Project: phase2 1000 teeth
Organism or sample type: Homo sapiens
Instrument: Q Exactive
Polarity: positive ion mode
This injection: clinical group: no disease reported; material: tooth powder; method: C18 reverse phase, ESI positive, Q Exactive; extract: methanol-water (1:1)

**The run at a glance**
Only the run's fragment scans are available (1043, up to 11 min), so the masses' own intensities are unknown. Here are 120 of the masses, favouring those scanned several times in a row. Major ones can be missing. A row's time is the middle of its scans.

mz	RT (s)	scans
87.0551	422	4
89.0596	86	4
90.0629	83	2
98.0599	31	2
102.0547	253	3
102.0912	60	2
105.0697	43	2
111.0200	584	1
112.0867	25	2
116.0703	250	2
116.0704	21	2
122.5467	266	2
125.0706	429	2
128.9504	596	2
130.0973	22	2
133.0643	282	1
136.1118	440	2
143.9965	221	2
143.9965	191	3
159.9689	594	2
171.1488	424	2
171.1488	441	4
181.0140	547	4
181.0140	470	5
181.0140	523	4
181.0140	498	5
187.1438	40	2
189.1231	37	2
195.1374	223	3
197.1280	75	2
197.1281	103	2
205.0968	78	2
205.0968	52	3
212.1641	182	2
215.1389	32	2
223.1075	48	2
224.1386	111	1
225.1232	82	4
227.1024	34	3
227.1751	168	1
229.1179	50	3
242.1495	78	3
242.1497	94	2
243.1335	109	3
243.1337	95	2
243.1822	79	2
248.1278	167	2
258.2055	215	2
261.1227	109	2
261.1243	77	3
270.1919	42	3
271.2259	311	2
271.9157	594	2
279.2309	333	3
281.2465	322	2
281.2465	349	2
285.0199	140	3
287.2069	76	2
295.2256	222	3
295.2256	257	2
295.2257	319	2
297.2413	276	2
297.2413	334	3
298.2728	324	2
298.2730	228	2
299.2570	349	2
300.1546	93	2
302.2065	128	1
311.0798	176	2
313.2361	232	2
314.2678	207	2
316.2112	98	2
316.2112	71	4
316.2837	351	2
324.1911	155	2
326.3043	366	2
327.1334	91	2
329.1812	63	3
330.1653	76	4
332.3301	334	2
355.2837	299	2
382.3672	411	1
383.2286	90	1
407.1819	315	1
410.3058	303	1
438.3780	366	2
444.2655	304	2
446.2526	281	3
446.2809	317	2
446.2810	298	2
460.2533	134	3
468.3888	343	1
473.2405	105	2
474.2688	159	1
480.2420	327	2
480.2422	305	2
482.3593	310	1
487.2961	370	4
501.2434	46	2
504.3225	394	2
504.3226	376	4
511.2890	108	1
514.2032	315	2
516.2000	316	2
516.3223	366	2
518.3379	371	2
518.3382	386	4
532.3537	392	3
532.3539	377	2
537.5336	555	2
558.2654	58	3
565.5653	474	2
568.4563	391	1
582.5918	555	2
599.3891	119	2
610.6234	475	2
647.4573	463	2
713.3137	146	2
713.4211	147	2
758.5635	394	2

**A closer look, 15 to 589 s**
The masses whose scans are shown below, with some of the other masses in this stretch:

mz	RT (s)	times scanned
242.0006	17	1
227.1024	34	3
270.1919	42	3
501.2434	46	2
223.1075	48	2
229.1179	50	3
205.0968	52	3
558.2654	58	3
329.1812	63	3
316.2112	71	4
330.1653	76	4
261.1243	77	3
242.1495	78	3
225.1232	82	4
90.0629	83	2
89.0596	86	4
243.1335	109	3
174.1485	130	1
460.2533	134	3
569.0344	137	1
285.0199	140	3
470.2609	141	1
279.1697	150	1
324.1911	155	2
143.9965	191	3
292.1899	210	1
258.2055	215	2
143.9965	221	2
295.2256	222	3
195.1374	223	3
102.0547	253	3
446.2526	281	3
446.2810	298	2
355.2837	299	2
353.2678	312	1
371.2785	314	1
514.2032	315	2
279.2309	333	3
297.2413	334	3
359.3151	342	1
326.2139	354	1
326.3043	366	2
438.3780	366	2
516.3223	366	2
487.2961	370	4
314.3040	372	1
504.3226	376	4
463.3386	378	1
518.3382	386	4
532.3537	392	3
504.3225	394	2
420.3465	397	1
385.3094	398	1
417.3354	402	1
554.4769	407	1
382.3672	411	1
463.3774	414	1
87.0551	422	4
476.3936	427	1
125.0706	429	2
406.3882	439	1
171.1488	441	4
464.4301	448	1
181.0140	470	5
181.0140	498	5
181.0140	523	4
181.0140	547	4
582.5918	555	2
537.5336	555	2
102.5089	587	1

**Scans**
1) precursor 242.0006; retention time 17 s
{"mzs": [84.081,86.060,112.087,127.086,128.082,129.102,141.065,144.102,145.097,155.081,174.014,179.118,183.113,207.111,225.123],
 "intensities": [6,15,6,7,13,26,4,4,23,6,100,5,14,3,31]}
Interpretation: No annotation.

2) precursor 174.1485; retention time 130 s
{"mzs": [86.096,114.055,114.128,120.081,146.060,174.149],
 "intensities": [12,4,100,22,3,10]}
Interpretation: Assigned product ions: 114.128 C7H16N+, 86.096 C5H12N+. C9H20NO2+; most likely C9H19NO2 as [M+H]+. No structure assigned. Estimated probability 0.94. Class: Carboxylic acids and derivatives.
Candidates for C9H19NO2 [M+H]+, with the chance of each:
3-(3-methylbutylamino)butanoic acid, CC(C)CCNC(C)CC(=O)O, p=0.12
3-(pentan-2-ylamino)butanoic acid, CCCC(C)NC(C)CC(=O)O, p=0.03
none of these, p=0.85

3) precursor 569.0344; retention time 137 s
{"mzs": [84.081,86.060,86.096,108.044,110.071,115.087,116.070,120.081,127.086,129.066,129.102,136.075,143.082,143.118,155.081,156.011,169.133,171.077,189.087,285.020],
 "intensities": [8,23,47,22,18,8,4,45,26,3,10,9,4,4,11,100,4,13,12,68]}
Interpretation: Best ion formula, uncertain: C20H19Cl2N8O4S2+. This ion alone may not settle the call. Estimated probability 0.66.

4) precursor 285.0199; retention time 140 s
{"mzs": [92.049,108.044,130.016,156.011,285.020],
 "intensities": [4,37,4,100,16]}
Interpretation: Assigned product ions: 156.011 C6H6NO2S+, 130.016 C4H5ClN3+, 108.044 C6H6NO+, 92.049 C6H6N+. C10H9ClN4O2S, seen as [M+H]+. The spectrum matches Sulfachloropyridazine, Nc1ccc(S(=O)(=O)Nc2ccc(Cl)nn2)cc1 (MSI level 2). Compound class: Benzenoids > Benzene and substituted derivatives.

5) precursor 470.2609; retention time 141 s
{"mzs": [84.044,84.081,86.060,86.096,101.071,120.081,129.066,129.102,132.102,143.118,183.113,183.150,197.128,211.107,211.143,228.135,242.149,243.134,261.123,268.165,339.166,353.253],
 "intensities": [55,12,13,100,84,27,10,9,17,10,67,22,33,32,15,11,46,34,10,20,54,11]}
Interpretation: Peaks explained: 101.071 C4H9N2O+, 86.096 C5H12N+. C21H36N5O7+; most likely C21H35N5O7 as [M+H]+. No structure assigned. Estimated probability 0.91. Class: Polypeptides.

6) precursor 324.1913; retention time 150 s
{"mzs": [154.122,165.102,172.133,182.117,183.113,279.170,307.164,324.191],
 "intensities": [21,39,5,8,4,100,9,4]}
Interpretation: Fragment formulas: 307.164 C16H23N2O4+, 279.170 C15H23N2O3+, 165.102 C9H13N2O+, 154.122 C9H16NO+. Best ion formula, uncertain: C16H26N3O4+. Estimated probability 0.85.

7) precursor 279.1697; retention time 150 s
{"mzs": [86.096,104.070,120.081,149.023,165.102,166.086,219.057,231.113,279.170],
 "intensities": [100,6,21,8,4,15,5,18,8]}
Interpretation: Assigned product ions: 231.113 C13H15N2O2+, 166.086 C9H12NO2+, 149.023 C8H5O3+, 120.081 C8H10N+, 104.070 C4H10NO2+, 86.096 C5H12N+. Ion formula C15H23N2O3+; adduct and structure open. Estimated probability 1.00. Class: Carboxylic acids and derivatives.

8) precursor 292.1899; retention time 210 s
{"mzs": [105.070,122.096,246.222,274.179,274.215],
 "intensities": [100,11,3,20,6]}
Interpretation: Assigned product ions: 274.179 C17H24NO2+, 105.070 C8H9+. C17H26NO3+; most likely C17H25NO3 as [M+H]+. No structure assigned. Estimated probability 0.92. Class: Fatty Acyls.
Candidates for C17H25NO3 [M+H]+, with the chance of each:
9-oxo-9-(2-phenylethylamino)nonanoic acid, O=C(O)CCCCCCCC(=O)NCCc1ccccc1 (in silico), p=0.21
9-hydroxy-8-oxo-N-(2-phenylethyl)nonanamide, O=C(CO)CCCCCCC(=O)NCCc1ccccc1, p=0.05
none of these, p=0.74

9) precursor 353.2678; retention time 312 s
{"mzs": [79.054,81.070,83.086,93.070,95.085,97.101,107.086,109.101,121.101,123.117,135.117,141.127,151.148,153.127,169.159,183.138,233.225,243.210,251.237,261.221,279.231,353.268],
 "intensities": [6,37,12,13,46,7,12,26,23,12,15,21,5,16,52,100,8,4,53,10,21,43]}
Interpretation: Peaks explained: 251.237 C17H31O+, 183.138 C11H19O2+, 169.159 C11H21O+, 109.101 C8H13+, 95.085 C7H11+, 81.070 C6H9+. Ion formula C21H37O4+; adduct and structure open. Estimated probability 1.00.

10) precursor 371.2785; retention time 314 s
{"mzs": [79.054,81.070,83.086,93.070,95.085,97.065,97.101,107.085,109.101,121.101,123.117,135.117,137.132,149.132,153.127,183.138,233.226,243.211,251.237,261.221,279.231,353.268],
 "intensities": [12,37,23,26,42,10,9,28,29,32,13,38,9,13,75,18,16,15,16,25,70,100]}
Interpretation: Precursor loses H2O to 353.268. Assigned ions: 353.268 C21H37O4+, 279.231 C18H31O2+, 153.127 C10H17O+, 135.117 C10H15+, 95.085 C7H11+, 81.070 C6H9+. A weak lead: MG 18:2;O, C21H38O5, [M+H]+. Estimated probability 0.63.

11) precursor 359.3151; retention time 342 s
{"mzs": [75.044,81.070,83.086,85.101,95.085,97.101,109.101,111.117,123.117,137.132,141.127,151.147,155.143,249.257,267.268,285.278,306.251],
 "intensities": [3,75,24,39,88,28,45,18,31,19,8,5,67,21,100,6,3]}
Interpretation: Fragment formulas: 267.268 C18H35O+, 95.085 C7H11+. C21H43O4+; most likely C21H42O4 as [M+H]+. No structure assigned. Estimated probability 0.97. Class: Glycerolipids.

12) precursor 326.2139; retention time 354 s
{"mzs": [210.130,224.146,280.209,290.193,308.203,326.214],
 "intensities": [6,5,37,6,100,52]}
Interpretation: Assigned ions: 308.203 C18H30NOS+, 290.193 C18H28NS+, 280.209 C17H30NS+. C18H32NO2S+; most likely C18H31NO2S as [M+H]+. No structure assigned. Estimated probability 0.99. Class: Azoles.

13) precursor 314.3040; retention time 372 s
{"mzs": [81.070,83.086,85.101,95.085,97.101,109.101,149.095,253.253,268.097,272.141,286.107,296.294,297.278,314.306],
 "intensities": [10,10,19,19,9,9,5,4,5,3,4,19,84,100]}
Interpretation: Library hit: Heptadecanoyl Ethanolamide; C19H39NO2; [M+H]+; C(CCCCCCCC)CCCCCCCC(=O)NCCO. Branching and double-bond position are not determined by this spectrum. Belongs to Organic nitrogen compounds > Organonitrogen compounds.

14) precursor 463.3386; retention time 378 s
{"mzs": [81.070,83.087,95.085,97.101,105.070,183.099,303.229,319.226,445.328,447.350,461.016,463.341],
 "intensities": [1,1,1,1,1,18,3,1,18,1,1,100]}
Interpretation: Fragments: 445.328 C26H46NaO4+, 303.229 C18H32NaO2+, 183.099 C8H16NaO3+. C26H48NaO5+; most likely C26H48O5 as [M+Na]+. No structure assigned. Estimated probability 0.94.

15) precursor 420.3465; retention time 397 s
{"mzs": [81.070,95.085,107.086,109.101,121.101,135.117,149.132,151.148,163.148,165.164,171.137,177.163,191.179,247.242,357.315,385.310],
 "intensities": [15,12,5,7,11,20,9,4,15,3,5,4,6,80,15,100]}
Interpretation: Assigned product ions: 385.310 C26H41O2+, 247.242 C18H31+. Ion formula C26H46NO3+; adduct and structure open. Estimated probability 0.98.

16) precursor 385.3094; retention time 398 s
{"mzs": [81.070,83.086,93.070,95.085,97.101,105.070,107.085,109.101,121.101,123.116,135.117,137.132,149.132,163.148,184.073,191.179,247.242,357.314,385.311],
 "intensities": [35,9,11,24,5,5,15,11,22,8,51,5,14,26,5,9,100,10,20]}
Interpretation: Precursor loses CO to 357.314. Fragment formulas: 247.242 C18H31+, 163.148 C12H19+, 135.117 C10H15+, 121.101 C9H13+, 95.085 C7H11+, 81.070 C6H9+. Best ion formula, uncertain: C26H41O2+. Estimated probability 0.83.

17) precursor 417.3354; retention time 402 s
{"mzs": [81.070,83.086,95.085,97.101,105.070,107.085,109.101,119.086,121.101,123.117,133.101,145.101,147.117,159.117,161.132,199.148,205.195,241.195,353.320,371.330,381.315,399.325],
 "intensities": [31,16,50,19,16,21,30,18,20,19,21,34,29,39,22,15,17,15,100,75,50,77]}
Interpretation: Peaks explained: 399.325 C27H43O2+, 381.315 C27H41O+, 371.330 C26H43O+, 353.320 C26H41+, 159.117 C12H15+, 95.085 C7H11+. C27H45O3+; most likely C27H44O3 as [M+H]+. No structure assigned. Estimated probability 0.89. Class: Steroids and steroid derivatives.

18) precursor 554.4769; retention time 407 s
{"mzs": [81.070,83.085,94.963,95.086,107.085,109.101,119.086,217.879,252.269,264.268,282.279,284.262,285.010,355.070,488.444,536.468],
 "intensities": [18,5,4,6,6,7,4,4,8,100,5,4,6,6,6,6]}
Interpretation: Assigned product ions: 264.268 C18H34N+, 252.269 C17H34N+, 81.070 C6H9+. A weak lead: Cer 33:2;O4, C33H63NO5, [M+H]+. Estimated probability 0.68.

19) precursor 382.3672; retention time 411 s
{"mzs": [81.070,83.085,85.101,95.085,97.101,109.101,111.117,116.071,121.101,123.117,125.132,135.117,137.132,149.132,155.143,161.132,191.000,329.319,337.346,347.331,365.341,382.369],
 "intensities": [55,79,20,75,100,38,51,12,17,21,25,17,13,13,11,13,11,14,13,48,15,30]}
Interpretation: Assigned product ions: 97.101 C7H13+, 95.085 C7H11+, 83.085 C6H11+, 81.070 C6H9+. Ion formula C24H48NO2+; adduct and structure open. Estimated probability 0.98.

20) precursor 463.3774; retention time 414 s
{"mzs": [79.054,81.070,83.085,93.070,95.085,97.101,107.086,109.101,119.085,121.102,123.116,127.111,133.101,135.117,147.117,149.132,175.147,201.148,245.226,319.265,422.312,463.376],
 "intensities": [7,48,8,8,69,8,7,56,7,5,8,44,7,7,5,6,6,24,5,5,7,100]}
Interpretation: Fragments: 127.111 C8H15O+, 109.101 C8H13+, 95.085 C7H11+, 81.070 C6H9+. Best ion formula, uncertain: C29H51O4+.

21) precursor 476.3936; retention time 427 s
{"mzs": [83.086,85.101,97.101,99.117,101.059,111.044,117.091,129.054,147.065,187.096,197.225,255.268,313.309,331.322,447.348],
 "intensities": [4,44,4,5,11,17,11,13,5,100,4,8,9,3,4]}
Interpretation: C26H54NO6+; most likely C26H50O6 as [M+NH4]+. No structure assigned. Estimated probability 0.99. Class: Fatty Acyls.
Candidates for C26H50O6 [M+NH4]+, with the chance of each:
CCCCCCCCCCCCCCOCC(C)OCC(C)OC(=O)CCCCC(=O)O (in silico), p=0.15
none of these, p=0.85

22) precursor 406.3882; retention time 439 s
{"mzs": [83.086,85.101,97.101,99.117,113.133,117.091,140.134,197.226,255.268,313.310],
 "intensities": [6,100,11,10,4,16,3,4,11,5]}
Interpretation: Peaks explained: 117.091 C6H13O2+, 99.117 C7H15+, 97.101 C7H13+, 85.101 C6H13+. C23H52NO4+; most likely C23H48O4 as [M+NH4]+. No structure assigned. Estimated probability 0.95.
Candidates for C23H48O4 [M+NH4]+, with the chance of each:
CCCCCCCCCCCCCCOCC(C)OCC(C)OCC(C)O, p=0.23
2-[2-(2-tetradecoxypropoxy)propoxy]propan-1-ol, CCCCCCCCCCCCCCOC(C)COC(C)COC(C)CO, p=0.03
none of these, p=0.74

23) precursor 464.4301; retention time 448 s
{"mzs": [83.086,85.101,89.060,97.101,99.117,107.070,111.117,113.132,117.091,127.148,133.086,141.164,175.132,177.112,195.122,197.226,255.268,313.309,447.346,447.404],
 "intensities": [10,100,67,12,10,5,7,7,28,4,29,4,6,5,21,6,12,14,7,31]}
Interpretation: Fragment formulas: 447.404 C26H55O5+, 255.268 C17H35O+, 195.122 C8H19O5+, 117.091 C6H13O2+, 97.101 C7H13+, 85.101 C6H13+. C26H58NO5+; most likely C26H54O5 as [M+NH4]+. No structure assigned. Estimated probability 0.97. Class: Organooxygen compounds.
Candidates for C26H54O5 [M+NH4]+, with the chance of each:
CCCCCCCCCCCCCCOCC(C)OCC(C)OCC(C)OCC(C)O (in silico), p=0.19
none of these, p=0.81

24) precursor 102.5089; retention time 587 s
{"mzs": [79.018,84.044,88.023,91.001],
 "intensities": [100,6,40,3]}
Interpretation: Unknown.

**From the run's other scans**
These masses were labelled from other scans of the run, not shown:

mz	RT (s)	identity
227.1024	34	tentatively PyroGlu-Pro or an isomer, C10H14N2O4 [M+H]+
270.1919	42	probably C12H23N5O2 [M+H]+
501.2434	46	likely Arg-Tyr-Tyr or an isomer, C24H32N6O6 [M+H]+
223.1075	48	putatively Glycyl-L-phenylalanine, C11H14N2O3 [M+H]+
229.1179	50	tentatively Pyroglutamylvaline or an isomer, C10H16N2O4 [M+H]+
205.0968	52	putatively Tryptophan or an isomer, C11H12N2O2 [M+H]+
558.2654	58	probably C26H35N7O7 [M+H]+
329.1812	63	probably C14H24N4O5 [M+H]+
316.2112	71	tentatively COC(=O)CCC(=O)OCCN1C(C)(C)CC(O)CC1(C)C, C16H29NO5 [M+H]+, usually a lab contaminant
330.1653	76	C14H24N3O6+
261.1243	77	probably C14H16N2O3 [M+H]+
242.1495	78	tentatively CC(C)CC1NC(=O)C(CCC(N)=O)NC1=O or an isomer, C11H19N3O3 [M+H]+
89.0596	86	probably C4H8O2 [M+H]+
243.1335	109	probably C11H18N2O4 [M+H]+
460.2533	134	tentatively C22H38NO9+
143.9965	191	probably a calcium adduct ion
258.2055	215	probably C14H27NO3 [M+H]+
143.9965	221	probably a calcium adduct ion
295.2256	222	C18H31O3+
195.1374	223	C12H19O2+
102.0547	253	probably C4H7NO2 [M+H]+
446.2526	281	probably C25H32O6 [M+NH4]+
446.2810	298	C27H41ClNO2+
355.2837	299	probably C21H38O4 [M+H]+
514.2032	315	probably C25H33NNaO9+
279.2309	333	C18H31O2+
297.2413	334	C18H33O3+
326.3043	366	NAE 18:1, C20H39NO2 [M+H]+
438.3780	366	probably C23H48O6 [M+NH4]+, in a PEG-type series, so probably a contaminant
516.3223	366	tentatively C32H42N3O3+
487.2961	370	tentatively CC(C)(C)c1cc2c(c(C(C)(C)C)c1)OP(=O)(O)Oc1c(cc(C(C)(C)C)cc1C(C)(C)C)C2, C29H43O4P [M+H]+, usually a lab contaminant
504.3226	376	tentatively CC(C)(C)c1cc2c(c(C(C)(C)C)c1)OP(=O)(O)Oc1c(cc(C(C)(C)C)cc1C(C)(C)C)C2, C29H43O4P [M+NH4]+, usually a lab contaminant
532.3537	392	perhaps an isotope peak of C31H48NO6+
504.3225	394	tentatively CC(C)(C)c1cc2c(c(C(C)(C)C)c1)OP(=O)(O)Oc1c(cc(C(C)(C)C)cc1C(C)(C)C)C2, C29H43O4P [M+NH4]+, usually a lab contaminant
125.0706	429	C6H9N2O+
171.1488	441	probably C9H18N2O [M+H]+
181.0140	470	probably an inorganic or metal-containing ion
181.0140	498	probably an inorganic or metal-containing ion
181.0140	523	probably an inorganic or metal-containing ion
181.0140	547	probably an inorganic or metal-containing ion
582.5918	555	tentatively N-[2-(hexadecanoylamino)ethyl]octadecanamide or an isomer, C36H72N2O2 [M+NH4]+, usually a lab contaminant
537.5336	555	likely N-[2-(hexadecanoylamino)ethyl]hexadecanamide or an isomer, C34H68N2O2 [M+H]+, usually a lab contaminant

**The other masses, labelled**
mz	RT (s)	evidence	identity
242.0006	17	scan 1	unknown
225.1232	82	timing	probably [M+H-NH3]+ of the molecule that gives 242.1495 (tentatively CC(C)CC1NC(=O)C(CCC(N)=O)NC1=O or an isomer)
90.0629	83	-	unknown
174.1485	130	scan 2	probably C9H19NO2 [M+H]+
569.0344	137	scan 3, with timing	probably [2M+H]+ of the molecule that gives 285.0199 (putatively Sulfachloropyridazine), often an added standard
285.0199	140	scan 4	putatively Sulfachloropyridazine, C10H9ClN4O2S [M+H]+, often an added standard
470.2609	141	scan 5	probably C21H35N5O7 [M+H]+
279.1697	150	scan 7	C15H23N2O3+
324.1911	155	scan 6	tentatively C16H26N3O4+
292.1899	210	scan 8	probably C17H25NO3 [M+H]+
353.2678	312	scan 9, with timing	probably [M+H-H2O]+ of the molecule that gives 371.2785 (tentatively MG 18:2;O)
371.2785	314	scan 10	tentatively MG 18:2;O, C21H38O5 [M+H]+
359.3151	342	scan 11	probably C21H42O4 [M+H]+
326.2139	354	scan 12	probably C18H31NO2S [M+H]+
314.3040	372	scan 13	putatively Heptadecanoyl Ethanolamide or an isomer, C19H39NO2 [M+H]+
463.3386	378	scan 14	probably C26H48O5 [M+Na]+
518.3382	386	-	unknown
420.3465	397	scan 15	C26H46NO3+
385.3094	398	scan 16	tentatively C26H41O2+
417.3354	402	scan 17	probably C27H44O3 [M+H]+
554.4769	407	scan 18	tentatively Cer 33:2;O4, C33H63NO5 [M+H]+
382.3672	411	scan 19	C24H48NO2+
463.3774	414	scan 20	tentatively C29H51O4+
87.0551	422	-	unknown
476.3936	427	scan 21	probably C26H50O6 [M+NH4]+
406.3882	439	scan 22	probably C23H48O4 [M+NH4]+
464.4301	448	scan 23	probably C26H54O5 [M+NH4]+
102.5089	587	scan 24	unknown

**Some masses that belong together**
- At 78 s, 2 masses probably come from one molecule, tentatively CC(C)CC1NC(=O)C(CCC(N)=O)NC1=O or an isomer (C11H19N3O3): 242.1495 [M+H]+ and 225.1232 [M+H-NH3]+.
- At 140 s, 2 masses probably come from one molecule, putatively Sulfachloropyridazine (C10H9ClN4O2S), often an added standard: 285.0199 [M+H]+ and 569.0344 [2M+H]+.
- At 314 s, 2 masses probably come from one molecule, tentatively MG 18:2;O (C21H38O5): 371.2785 [M+H]+ and 353.2678 [M+H-H2O]+.